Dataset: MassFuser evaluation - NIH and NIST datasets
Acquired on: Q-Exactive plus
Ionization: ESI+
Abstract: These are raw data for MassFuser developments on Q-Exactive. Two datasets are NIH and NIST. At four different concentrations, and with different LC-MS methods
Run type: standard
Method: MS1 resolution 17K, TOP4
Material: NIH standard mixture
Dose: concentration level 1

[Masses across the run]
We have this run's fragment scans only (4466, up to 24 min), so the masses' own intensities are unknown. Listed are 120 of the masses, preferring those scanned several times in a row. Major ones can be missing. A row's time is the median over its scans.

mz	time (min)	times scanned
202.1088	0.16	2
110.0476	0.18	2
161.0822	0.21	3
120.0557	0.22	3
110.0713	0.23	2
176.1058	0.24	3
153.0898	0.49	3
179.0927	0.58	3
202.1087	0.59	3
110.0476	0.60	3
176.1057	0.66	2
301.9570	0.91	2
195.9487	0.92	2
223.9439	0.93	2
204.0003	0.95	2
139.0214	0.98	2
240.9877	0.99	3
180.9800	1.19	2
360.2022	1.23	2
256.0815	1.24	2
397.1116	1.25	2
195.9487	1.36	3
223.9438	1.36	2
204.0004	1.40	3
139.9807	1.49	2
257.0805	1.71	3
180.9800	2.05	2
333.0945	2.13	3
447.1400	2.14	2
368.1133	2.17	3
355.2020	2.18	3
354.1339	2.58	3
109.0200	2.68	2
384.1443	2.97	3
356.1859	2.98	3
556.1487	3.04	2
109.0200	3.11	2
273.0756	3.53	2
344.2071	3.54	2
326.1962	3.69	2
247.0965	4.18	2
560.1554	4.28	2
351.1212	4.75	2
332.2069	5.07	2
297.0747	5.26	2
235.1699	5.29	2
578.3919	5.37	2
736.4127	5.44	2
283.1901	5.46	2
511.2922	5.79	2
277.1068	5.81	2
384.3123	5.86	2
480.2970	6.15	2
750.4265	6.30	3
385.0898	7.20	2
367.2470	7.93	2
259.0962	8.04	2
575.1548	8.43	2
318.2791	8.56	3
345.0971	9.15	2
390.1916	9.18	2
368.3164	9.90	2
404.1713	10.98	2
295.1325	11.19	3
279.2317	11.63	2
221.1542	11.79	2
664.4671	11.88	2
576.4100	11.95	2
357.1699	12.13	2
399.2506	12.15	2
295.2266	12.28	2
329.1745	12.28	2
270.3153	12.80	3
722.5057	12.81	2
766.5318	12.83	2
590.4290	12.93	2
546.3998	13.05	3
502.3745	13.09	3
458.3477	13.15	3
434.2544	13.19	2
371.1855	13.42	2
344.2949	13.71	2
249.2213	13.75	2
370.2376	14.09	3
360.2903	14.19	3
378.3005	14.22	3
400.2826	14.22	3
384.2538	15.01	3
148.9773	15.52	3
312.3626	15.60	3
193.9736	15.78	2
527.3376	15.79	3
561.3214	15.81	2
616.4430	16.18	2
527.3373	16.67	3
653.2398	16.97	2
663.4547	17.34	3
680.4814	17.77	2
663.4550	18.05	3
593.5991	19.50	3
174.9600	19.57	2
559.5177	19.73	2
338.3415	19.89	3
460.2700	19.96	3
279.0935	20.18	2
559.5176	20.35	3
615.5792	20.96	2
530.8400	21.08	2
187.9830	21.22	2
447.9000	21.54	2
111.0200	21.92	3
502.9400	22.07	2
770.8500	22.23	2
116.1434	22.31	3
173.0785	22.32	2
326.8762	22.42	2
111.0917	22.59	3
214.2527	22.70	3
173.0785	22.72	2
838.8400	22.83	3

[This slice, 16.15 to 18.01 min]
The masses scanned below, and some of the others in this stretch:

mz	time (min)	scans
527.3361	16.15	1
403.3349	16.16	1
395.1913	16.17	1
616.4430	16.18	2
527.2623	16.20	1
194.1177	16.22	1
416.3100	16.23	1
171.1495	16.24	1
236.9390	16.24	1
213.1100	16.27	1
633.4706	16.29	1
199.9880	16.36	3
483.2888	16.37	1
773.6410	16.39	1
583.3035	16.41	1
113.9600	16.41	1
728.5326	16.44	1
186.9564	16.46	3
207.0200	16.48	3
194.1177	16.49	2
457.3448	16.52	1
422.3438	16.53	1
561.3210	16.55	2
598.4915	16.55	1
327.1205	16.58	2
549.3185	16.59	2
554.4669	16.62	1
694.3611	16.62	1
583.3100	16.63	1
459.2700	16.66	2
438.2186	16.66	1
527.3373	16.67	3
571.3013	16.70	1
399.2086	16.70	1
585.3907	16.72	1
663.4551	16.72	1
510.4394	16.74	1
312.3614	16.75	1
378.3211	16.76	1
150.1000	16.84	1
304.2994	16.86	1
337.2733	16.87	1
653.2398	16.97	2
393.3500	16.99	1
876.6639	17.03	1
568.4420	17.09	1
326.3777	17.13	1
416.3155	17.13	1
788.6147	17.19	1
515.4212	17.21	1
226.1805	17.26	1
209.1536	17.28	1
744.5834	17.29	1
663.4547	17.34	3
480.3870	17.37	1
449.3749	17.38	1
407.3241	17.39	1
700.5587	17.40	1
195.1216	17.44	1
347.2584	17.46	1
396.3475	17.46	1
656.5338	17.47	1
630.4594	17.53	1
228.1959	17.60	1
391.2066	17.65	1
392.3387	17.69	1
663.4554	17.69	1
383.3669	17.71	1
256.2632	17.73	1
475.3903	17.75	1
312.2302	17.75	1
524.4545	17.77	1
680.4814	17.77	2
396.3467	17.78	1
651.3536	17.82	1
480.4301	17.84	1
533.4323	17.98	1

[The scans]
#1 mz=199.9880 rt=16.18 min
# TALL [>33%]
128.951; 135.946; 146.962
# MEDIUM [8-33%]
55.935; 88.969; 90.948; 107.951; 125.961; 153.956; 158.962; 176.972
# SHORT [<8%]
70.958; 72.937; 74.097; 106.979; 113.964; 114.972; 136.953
Reads as inorganic or metal-containing ion.

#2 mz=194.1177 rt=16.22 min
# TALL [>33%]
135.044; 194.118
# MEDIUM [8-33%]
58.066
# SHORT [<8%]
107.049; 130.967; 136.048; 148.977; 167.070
Neutral losses: C3H9N to 135.044. [M]+ of C11H16NO2; best candidate, uncertain: (4-carboxyphenyl)methyl-trimethylazanium, C[N+](C)(C)Cc1ccc(C(=O)O)cc1.
Possible structures for C11H16NO2 [M]+ (probability): (4-carboxyphenyl)methyl-trimethylazanium, C[N+](C)(C)Cc1ccc(C(=O)O)cc1, p=0.58; (3-carboxyphenyl)methyl-trimethylazanium, C[N+](C)(C)Cc1cccc(C(=O)O)c1, p=0.06; none of these, p=0.36

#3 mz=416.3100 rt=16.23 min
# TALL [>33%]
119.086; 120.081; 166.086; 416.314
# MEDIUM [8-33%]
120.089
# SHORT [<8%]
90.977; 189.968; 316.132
Low-mass fragments fit 120.081 C8H10N+, 119.086 C9H11+.

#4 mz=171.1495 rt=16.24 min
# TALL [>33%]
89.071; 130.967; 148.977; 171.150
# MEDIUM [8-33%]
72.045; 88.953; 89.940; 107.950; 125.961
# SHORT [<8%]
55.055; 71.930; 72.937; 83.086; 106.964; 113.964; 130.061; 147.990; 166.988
Tentative composition C9H19N2O+. Much of the strong signal is not assigned to this ion.

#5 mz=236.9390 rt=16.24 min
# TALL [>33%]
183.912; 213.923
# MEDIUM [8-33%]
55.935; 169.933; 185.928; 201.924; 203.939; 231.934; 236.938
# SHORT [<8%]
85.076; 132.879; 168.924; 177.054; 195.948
Reads as inorganic or metal-containing ion.

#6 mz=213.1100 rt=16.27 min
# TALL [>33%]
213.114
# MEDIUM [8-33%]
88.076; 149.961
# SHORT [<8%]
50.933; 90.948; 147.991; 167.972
Reads as inorganic or metal-containing ion.

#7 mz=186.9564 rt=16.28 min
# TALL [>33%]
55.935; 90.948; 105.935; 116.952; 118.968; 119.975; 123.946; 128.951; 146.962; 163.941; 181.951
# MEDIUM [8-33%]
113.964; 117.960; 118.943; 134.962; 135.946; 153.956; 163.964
Reads as inorganic or metal-containing ion.

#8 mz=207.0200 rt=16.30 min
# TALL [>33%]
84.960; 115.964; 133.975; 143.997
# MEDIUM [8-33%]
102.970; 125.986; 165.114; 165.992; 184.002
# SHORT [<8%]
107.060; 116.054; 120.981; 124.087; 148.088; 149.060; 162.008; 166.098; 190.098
Reads as inorganic or metal-containing ion.

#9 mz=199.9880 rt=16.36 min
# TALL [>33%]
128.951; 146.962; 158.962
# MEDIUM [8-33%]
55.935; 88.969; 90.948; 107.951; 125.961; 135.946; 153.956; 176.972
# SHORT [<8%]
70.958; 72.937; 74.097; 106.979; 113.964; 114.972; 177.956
Reads as inorganic or metal-containing ion.

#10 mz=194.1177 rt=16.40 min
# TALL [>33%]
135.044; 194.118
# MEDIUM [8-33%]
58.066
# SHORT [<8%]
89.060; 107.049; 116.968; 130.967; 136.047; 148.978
Neutral losses: C3H9N to 135.044. [M]+ of C11H16NO2; best candidate, uncertain: (4-carboxyphenyl)methyl-trimethylazanium, C[N+](C)(C)Cc1ccc(C(=O)O)cc1.
Possible structures for C11H16NO2 [M]+ (probability): (4-carboxyphenyl)methyl-trimethylazanium, C[N+](C)(C)Cc1ccc(C(=O)O)cc1, p=0.58; (3-carboxyphenyl)methyl-trimethylazanium, C[N+](C)(C)Cc1cccc(C(=O)O)c1, p=0.06; none of these, p=0.36

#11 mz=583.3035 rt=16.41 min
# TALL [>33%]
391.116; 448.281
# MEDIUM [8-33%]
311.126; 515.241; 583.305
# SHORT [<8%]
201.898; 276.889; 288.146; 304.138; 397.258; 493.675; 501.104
Neutral losses: C5H8 to 515.241. C35H44NaO6+; most likely C35H44O6 as [M+Na]+. No structure assigned. A better scan would help confirm this.

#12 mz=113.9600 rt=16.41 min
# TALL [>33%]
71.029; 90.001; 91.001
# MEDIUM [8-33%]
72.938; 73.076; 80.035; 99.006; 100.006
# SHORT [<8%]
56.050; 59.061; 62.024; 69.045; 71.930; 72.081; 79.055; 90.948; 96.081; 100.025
No annotation.

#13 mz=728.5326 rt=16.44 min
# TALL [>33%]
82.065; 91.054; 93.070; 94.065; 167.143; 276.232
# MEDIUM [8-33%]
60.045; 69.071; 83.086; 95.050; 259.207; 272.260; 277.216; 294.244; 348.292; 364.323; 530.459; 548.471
Neutral losses: C6H12O6 to 548.471. Tentatively the lipid HexCer 34:3;O4 (C40H73NO10, [M+H]+).

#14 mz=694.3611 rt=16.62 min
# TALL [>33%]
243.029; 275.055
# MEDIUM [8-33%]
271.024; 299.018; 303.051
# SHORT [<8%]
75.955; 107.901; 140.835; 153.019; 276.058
Tentative formulas, best first: C39H52NO10+ 0.09.

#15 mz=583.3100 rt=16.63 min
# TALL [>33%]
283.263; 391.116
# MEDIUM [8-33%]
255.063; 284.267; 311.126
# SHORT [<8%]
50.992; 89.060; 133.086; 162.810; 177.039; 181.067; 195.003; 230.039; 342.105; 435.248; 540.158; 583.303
Low-mass fragments fit 133.086 C6H13O3+, 89.060 C4H9O2+.

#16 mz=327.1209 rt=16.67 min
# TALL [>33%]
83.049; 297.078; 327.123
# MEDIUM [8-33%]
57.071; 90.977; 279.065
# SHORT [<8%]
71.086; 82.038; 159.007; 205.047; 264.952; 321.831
Low-mass fragments fit 83.049 C5H7O+, 71.086 C5H11+, 57.071 C4H9+.

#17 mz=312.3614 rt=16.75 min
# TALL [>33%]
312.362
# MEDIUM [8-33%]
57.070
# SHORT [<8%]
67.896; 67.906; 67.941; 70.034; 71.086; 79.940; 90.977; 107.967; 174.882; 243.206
Low-mass fragments fit 71.086 C5H11+, 57.070 C4H9+.

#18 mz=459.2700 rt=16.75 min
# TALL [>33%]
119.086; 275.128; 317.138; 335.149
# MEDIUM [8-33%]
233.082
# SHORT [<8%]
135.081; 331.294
Low-mass fragments fit 135.081 C9H11O+, 119.086 C9H11+.

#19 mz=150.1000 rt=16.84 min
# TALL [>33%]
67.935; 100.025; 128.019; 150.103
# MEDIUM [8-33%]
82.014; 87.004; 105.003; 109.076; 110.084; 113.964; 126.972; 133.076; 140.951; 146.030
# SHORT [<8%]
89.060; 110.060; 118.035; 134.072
Low-mass fragments fit 89.060 C4H9O2+.

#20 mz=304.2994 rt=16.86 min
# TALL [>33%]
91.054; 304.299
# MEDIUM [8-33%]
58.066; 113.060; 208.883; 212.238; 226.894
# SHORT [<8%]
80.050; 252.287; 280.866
[M]+ of C21H38N; a weak lead is Benzododecinium, CCCCCCCCCCCC[N+](C)(C)Cc1ccccc1 or something close to it. Class: Benzene and substituted derivatives.

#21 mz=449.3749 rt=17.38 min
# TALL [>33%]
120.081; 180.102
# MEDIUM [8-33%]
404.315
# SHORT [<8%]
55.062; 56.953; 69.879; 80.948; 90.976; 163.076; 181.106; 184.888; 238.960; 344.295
C27H49N2O3+; most likely C27H45NO3 as [M+NH4]+. No structure assigned.
Possible structures for C27H45NO3 [M+NH4]+ (probability): N-Stearoyl phenylalanine, CCCCCCCCCCCCCCCCCC(=O)NC(Cc1ccccc1)C(=O)O, p=0.22; CCCCCCCCCCCCCCCCC(=O)NC(Cc1ccccc1)C(=O)OC (in silico), p=0.04; none of these, p=0.74

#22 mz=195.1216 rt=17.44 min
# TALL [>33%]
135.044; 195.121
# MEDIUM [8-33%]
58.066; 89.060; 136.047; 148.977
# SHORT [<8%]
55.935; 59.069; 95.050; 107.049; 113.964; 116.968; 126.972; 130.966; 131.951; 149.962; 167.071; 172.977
[M]+ of C11H16NO2; best candidate, uncertain: (4-carboxyphenyl)methyl-trimethylazanium, C[N+](C)(C)Cc1ccc(C(=O)O)cc1. What was isolated is the M+1 isotope of that ion.

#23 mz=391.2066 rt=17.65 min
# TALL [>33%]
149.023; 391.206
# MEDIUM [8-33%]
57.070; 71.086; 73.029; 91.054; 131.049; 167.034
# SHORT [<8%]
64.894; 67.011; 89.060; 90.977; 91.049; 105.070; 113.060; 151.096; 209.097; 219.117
Low-mass fragments fit 91.054 C7H7+, 73.029 C3H5O2+, 71.086 C5H11+, 57.070 C4H9+.

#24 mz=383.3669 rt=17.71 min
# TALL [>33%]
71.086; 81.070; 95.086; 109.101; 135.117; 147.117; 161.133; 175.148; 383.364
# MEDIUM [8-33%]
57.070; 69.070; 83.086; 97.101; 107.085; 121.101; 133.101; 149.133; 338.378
Low-mass fragments fit 161.133 C12H17+, 147.117 C11H15+, 135.117 C10H15+, 95.086 C7H11+, 81.070 C6H9+. Tentative formulas, best first: C28H47+ 0.86.

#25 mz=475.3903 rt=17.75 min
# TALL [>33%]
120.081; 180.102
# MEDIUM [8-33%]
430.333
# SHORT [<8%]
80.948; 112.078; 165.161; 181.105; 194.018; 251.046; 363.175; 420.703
Neutral losses: C2H7N to 430.333. Tentatively the lipid FA 20:1 amide of phenylalanine (C29H47NO3, [M+NH4]+).

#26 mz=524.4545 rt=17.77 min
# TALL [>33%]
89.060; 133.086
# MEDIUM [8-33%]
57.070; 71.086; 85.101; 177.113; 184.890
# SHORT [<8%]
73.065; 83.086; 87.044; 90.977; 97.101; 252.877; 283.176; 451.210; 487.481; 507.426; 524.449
[M+NH4]+ of C28H58O7; a weak lead is CCCCCCCCCCCCCCCCOCCOCCOCCOCCOCCOCCO or something close to it. Class: Organooxygen compounds.

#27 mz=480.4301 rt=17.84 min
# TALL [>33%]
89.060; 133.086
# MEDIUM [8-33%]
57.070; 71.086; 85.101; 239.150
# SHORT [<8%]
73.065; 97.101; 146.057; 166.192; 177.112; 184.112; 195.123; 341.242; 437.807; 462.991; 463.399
Low-mass fragments fit 133.086 C6H13O3+, 89.060 C4H9O2+, 85.101 C6H13+, 71.086 C5H11+, 57.070 C4H9+.

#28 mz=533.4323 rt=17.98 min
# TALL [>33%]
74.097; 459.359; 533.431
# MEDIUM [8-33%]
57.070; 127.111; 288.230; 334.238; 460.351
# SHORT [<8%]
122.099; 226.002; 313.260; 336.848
Tentative composition C32H57N2O4+.

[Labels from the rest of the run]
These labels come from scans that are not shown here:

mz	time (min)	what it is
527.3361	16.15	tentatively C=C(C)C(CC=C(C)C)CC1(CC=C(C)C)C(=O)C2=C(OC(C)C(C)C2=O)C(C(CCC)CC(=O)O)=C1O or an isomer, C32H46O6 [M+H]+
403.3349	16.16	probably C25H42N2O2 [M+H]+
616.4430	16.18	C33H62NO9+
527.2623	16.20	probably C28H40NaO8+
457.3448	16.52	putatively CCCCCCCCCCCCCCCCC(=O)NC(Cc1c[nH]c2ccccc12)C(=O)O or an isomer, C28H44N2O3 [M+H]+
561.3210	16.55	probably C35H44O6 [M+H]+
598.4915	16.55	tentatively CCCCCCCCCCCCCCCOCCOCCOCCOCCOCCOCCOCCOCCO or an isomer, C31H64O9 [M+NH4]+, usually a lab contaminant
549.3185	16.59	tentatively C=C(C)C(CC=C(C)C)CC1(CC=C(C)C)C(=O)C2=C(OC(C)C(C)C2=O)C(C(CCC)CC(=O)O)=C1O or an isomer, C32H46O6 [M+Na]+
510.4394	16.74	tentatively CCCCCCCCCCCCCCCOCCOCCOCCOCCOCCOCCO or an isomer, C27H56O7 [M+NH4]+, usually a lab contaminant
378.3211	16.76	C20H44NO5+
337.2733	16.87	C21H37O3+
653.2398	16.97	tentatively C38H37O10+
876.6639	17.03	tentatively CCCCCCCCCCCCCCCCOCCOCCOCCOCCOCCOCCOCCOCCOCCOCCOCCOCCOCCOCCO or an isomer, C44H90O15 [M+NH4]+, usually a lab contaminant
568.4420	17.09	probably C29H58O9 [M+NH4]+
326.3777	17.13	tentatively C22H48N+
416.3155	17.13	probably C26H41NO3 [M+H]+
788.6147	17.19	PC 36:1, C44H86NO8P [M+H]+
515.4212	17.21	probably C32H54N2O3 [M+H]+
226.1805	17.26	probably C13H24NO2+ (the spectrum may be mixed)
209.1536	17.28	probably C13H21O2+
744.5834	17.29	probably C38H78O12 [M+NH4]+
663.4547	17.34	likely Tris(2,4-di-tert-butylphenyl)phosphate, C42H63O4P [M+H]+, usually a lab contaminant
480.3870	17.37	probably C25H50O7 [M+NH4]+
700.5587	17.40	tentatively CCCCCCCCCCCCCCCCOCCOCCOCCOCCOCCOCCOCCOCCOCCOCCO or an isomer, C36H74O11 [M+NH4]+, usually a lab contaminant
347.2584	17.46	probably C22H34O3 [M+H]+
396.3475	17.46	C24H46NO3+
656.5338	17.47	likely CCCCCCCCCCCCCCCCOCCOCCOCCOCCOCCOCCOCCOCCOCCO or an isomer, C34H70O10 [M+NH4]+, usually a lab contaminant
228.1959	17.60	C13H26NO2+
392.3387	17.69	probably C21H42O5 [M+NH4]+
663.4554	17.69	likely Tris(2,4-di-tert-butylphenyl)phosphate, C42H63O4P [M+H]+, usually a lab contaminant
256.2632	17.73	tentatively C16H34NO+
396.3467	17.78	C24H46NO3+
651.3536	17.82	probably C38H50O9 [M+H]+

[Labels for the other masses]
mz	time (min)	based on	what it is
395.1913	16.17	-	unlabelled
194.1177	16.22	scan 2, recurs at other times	tentatively (4-carboxyphenyl)methyl-trimethylazanium, C11H16NO2 [M]+, usually a lab contaminant (perhaps background, or a peak's tail)
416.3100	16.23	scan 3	unlabelled
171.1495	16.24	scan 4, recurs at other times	tentatively C9H19N2O+ (the spectrum may be mixed) (perhaps background, or a peak's tail)
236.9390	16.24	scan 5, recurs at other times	probably an inorganic or metal-containing ion (perhaps background, or a peak's tail)
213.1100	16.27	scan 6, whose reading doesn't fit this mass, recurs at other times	unlabelled (perhaps background, or a peak's tail)
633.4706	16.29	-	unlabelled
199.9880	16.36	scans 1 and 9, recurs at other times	probably an inorganic or metal-containing ion (perhaps background, or a peak's tail)
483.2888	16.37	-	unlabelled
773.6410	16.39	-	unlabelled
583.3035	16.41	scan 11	probably C35H44O6 [M+Na]+
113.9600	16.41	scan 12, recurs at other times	unlabelled (perhaps background, or a peak's tail)
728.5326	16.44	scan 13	tentatively HexCer 34:3;O4, C40H73NO10 [M+H]+
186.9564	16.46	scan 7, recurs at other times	probably an inorganic or metal-containing ion (perhaps background, or a peak's tail)
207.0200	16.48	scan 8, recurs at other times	probably an inorganic or metal-containing ion (perhaps background, or a peak's tail)
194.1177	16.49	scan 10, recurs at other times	tentatively (4-carboxyphenyl)methyl-trimethylazanium, C11H16NO2 [M]+, usually a lab contaminant (perhaps background, or a peak's tail)
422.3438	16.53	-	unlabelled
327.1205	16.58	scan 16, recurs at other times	unlabelled (perhaps background, or a peak's tail)
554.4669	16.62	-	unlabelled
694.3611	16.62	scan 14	unlabelled
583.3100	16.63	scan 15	unlabelled
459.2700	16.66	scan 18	unlabelled
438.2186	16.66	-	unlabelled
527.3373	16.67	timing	probably [M+H]+ of the molecule that gives 549.3185 (C32H46O6)
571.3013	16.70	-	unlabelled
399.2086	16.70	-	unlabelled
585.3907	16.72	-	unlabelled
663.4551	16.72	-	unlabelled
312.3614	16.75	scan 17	unlabelled
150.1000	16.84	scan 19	unlabelled
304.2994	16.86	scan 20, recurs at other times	tentatively Benzododecinium or an isomer, C21H38N [M]+, usually a lab contaminant (perhaps background, or a peak's tail)
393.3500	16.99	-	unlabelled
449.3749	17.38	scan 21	probably C27H45NO3 [M+NH4]+
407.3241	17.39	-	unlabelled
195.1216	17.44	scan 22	perhaps an isotope peak of C11H16NO2+
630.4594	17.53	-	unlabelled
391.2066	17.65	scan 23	unlabelled
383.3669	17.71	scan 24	unlabelled
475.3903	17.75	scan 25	tentatively FA 20:1 amide of phenylalanine, C29H47NO3 [M+NH4]+
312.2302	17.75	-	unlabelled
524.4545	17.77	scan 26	tentatively CCCCCCCCCCCCCCCCOCCOCCOCCOCCOCCOCCO or an isomer, C28H58O7 [M+NH4]+, usually a lab contaminant
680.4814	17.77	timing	probably [M+NH4]+ of the molecule that gives 663.4554 (likely Tris(2,4-di-tert-butylphenyl)phosphate), usually a lab contaminant
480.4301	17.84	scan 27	unlabelled
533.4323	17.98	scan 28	tentatively C32H57N2O4+

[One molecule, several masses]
- At 16.59 min, 2 masses probably come from one molecule, tentatively C=C(C)C(CC=C(C)C)CC1(CC=C(C)C)C(=O)C2=C(OC(C)C(C)C2=O)C(C(CCC)CC(=O)O)=C1O or an isomer (C32H46O6): 549.3185 [M+Na]+ and 527.3373 [M+H]+.
- At 17.69 min, 2 masses probably come from one molecule, likely Tris(2,4-di-tert-butylphenyl)phosphate (C42H63O4P), usually a lab contaminant: 663.4554 [M+H]+ and 680.4814 [M+NH4]+.